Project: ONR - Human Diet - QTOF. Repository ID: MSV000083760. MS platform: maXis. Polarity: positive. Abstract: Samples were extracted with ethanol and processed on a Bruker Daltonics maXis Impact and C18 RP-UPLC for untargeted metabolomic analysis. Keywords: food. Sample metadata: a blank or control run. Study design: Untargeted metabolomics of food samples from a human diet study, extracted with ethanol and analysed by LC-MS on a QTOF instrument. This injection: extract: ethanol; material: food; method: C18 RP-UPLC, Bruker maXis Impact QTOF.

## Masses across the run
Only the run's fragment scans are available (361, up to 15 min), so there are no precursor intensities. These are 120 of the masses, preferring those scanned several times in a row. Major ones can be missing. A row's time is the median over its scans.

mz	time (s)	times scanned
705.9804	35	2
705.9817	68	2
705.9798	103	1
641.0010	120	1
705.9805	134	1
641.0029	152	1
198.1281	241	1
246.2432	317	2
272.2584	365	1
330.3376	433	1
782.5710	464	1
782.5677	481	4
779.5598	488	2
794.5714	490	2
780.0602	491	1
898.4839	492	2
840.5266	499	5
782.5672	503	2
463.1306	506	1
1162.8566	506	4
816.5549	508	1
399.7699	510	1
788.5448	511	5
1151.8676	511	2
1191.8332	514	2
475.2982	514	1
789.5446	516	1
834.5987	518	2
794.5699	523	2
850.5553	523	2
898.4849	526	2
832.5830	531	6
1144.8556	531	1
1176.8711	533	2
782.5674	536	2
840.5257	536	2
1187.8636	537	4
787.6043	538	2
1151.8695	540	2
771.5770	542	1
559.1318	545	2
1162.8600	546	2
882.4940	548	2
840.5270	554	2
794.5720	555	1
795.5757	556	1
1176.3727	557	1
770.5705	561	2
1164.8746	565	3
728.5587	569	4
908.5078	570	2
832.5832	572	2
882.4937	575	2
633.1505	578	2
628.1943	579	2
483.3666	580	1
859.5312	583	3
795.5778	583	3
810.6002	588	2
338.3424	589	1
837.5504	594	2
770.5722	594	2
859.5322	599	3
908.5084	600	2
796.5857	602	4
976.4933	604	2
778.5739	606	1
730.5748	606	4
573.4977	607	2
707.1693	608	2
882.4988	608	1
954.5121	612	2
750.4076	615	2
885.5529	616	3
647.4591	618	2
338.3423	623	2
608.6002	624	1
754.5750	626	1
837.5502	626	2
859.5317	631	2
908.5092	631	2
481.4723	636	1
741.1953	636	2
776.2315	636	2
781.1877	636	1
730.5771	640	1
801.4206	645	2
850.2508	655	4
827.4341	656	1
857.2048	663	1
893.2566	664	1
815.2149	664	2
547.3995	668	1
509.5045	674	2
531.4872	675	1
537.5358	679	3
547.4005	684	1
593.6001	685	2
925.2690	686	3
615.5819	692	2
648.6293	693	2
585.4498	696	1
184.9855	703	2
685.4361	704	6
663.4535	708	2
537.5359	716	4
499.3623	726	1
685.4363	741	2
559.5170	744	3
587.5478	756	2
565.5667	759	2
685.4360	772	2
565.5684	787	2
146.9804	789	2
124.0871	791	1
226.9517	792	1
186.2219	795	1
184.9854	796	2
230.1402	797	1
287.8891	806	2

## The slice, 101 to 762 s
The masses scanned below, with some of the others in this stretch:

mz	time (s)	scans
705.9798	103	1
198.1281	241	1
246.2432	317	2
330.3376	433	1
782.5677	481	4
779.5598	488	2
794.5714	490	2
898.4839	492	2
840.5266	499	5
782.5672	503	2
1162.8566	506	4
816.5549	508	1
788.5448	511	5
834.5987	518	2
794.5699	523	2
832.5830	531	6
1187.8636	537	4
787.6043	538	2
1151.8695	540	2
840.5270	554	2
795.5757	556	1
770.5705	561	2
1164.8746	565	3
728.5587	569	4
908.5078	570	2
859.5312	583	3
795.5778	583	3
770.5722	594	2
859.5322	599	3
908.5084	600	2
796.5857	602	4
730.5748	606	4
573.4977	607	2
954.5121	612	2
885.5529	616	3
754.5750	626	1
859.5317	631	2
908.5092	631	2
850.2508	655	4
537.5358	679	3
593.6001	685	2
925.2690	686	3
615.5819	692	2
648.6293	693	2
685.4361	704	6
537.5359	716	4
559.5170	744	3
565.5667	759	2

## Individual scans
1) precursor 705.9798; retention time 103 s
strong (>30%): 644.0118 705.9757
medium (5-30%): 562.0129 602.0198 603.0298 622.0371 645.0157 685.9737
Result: Ion C19H22FKNO20S2+; neutral C19H22FNO20S2, RDBE 9; structure open.
Peak assignments: m/z 602.0198 C19H19FO19S+•; m/z 603.0298 C19H20FO19S+; m/z 622.0371 C18H21FNO20S+ (CHKS lost); m/z 644.0118 C19H22FKO19S+•; m/z 685.9737 C19H21KNO20S2+ (HF lost); m/z 705.9757 C19H22FKNO20S2+ precursor

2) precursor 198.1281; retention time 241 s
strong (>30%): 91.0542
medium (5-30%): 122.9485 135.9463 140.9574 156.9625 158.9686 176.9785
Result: Ion formula C14H16N+; adduct and structure open. Estimated probability 0.99.
Peak assignments: m/z 91.0542 C7H7+

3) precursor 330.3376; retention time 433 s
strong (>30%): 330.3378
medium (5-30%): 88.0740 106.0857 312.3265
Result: Ion formula C20H44NO2+; adduct and structure open. Estimated probability 1.00. Likely class: Fatty Acyls.
Peak assignments: m/z 312.3265 C20H42NO+ (H2O lost); m/z 330.3378 C20H44NO2+ precursor

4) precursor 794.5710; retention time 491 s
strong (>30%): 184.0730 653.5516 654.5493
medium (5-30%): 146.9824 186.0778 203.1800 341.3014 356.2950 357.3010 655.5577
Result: Ion formula C45H81NO8P+; adduct and structure open. Estimated probability 1.00. Likely class: Glycerophospholipids.
Peak assignments: m/z 203.1800 C15H23+; m/z 356.2950 C24H38NO+; m/z 357.3010 C21H41O4+; m/z 653.5516 C43H73O4+

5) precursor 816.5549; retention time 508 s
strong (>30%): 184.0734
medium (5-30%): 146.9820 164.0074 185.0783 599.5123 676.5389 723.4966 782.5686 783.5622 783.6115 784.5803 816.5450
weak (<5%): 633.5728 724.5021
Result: Ion formula probably C47H79NO8P+.
Peak assignments: m/z 723.4966 C41H72O8P+ (C6H7N lost); m/z 816.5450 C47H79NO8P+ precursor

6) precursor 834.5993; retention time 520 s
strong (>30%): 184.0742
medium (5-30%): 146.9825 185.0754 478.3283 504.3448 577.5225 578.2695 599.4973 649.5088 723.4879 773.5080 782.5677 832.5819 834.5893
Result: C48H85NO8P+; most likely C48H84NO8P as [M+H]+. No structure assigned. Estimated probability 0.71. Likely class: Glycerophospholipids.
Peak assignments: m/z 478.3283 C24H49NO6P+; m/z 504.3448 C26H51NO6P+; m/z 782.5677 C44H81NO8P+ (C4H4 lost)

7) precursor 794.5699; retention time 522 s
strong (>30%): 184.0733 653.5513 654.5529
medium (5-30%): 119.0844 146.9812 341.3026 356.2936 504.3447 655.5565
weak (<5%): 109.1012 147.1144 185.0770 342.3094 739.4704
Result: Ion formula C45H81NO8P+; adduct and structure open. Estimated probability 1.00. Likely class: Glycerophospholipids.
Peak assignments: m/z 356.2936 C24H38NO+; m/z 504.3447 C26H51NO6P+; m/z 653.5513 C43H73O4+

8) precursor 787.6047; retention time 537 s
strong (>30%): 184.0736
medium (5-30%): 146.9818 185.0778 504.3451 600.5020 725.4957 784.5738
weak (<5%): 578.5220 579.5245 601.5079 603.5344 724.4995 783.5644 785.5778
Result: Ion formula C44H85NO8P+; adduct and structure open. Estimated probability 0.96. Likely class: Glycerophospholipids. What was isolated is the M+1 isotope of that ion.

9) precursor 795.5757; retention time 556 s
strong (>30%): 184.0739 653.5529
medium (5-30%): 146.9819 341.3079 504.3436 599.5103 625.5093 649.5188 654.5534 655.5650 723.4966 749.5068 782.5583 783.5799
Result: Ion formula probably C45H81NO8P+. Estimated probability 0.83. Likely class: Glycerophospholipids. What was isolated is the M+1 isotope of that ion.

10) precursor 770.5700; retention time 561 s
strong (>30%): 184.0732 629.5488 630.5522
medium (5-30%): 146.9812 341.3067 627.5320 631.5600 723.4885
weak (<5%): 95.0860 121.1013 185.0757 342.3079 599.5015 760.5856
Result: Ion formula C43H81NO8P+; adduct and structure open. Estimated probability 1.00. Likely class: Glycerophospholipids.
Peak assignments: m/z 121.1013 C9H13+; m/z 599.5015 C39H67O4+; m/z 629.5488 C41H73O4+

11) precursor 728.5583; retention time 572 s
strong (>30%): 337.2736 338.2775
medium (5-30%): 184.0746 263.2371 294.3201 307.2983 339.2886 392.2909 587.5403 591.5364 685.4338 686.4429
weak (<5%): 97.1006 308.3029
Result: Ion formula C41H79NO7P+; adduct and structure open. Estimated probability 1.00. Likely class: Glycerophospholipids.
Peak assignments: m/z 97.1006 C7H13+; m/z 263.2371 C18H31O+; m/z 337.2736 C21H37O3+; m/z 339.2886 C21H39O3+; m/z 392.2909 C24H40O4+•; m/z 587.5403 C39H71O3+; m/z 591.5364 C38H71O4+

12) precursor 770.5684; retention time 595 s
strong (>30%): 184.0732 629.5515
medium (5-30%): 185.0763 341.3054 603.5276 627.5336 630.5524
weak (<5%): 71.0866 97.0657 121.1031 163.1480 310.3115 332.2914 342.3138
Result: Ion formula C43H81NO8P+; adduct and structure open. Estimated probability 1.00. Likely class: Glycerophospholipids.
Peak assignments: m/z 341.3054 C21H41O3+; m/z 627.5336 C41H71O4+; m/z 629.5515 C41H73O4+

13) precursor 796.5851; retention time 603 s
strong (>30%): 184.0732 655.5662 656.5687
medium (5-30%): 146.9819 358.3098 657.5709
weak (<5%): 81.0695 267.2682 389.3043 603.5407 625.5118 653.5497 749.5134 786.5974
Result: Ion formula C45H83NO8P+; adduct and structure open. Estimated probability 0.96. Likely class: Glycerophospholipids. This scan alone may not settle the call.
Peak assignments: m/z 358.3098 C24H40NO+; m/z 655.5662 C43H75O4+

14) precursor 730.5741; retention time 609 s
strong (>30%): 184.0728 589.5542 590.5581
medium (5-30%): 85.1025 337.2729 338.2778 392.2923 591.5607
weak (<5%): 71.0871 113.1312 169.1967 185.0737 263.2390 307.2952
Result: Ion formula C41H81NO7P+; adduct and structure open. Estimated probability 0.99. Likely class: Glycerophospholipids.
Peak assignments: m/z 337.2729 C21H37O3+; m/z 392.2923 C20H43NO4P+; m/z 589.5542 C39H73O3+

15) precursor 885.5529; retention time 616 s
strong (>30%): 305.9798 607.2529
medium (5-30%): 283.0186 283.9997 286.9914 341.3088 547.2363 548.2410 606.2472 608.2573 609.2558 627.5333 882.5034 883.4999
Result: Ion formula probably C55H73N4O6+.

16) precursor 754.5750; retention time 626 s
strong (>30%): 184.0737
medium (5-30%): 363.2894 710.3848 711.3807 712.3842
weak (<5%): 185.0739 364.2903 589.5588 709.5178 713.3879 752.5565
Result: Ion formula C43H81NO7P+; adduct and structure open. Estimated probability 0.94. Likely class: Glycerophospholipids.
Peak assignments: m/z 363.2894 C23H39O3+

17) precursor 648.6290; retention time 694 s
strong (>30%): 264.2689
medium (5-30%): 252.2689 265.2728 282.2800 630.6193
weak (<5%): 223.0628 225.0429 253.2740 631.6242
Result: Fragments are those of a ceramide. Mass fits Cer 18:1;O2/24:1, C42H81NO3, as [M+H]+.
Peak assignments: m/z 252.2689 C17H34N+; m/z 264.2689 C18H34N+; m/z 282.2800 C18H36NO+; m/z 630.6193 C42H80NO2+ (H2O lost)

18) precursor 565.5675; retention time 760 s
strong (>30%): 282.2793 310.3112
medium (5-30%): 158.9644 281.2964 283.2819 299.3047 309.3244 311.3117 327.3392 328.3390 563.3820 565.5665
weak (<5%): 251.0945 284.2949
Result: [M+H]+ of C36H72N2O2; a weak lead is N-[2-(hexadecanoylamino)ethyl]octadecanamide, CCCCCCCCCCCCCCCCCC(=O)NCCNC(=O)CCCCCCCCCCCCCCC or something close to it. Estimated probability 0.52.
Peak assignments: m/z 281.2964 C18H37N2+; m/z 282.2793 C18H36NO+; m/z 284.2949 C18H38NO+; m/z 299.3047 C18H39N2O+; m/z 310.3112 C20H40NO+; m/z 565.5665 C36H73N2O2+ precursor
Candidates for C36H72N2O2 [M+H]+, with the chance of each: N-[2-(hexadecanoylamino)ethyl]octadecanamide, CCCCCCCCCCCCCCCCCC(=O)NCCNC(=O)CCCCCCCCCCCCCCC (0.42); not listed (0.58)

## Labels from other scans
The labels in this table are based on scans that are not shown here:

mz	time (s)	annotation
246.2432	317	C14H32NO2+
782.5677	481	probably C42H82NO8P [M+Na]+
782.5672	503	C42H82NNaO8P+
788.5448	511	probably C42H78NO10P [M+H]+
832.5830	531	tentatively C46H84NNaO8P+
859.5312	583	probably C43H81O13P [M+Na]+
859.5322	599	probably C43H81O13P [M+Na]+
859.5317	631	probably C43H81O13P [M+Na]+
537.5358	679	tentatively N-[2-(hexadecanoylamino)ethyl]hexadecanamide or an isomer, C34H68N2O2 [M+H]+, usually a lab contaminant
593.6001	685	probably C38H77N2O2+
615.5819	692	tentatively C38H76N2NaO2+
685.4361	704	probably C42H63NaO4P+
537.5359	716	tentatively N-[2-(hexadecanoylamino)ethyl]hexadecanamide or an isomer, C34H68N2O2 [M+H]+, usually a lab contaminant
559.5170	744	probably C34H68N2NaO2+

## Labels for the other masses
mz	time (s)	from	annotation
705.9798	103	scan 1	C19H22FKNO20S2+
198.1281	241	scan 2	C14H16N+
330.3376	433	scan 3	C20H44NO2+
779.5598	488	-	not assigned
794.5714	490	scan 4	C45H81NO8P+
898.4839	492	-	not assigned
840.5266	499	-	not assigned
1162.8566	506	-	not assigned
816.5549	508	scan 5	tentatively C47H79NO8P+
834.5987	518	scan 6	probably C48H84NO8P [M+H]+
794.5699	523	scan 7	C45H81NO8P+
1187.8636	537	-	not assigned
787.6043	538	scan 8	perhaps an isotope peak of C44H85NO8P+
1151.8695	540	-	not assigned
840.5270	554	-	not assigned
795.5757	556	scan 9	perhaps an isotope peak of C45H81NO8P+
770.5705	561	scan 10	C43H81NO8P+
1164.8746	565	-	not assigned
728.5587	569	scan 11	C41H79NO7P+
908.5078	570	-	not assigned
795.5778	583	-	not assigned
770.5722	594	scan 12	C43H81NO8P+
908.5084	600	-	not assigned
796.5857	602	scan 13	probably C45H83NO8P+
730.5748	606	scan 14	C41H81NO7P+
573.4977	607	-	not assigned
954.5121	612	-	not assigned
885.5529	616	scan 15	tentatively C55H73N4O6+
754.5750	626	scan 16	C43H81NO7P+
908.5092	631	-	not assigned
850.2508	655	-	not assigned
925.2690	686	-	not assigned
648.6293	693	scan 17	Cer 18:1;O2/24:1, C42H81NO3 [M+H]+
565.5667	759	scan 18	tentatively N-[2-(hexadecanoylamino)ethyl]octadecanamide or an isomer, C36H72N2O2 [M+H]+, usually a lab contaminant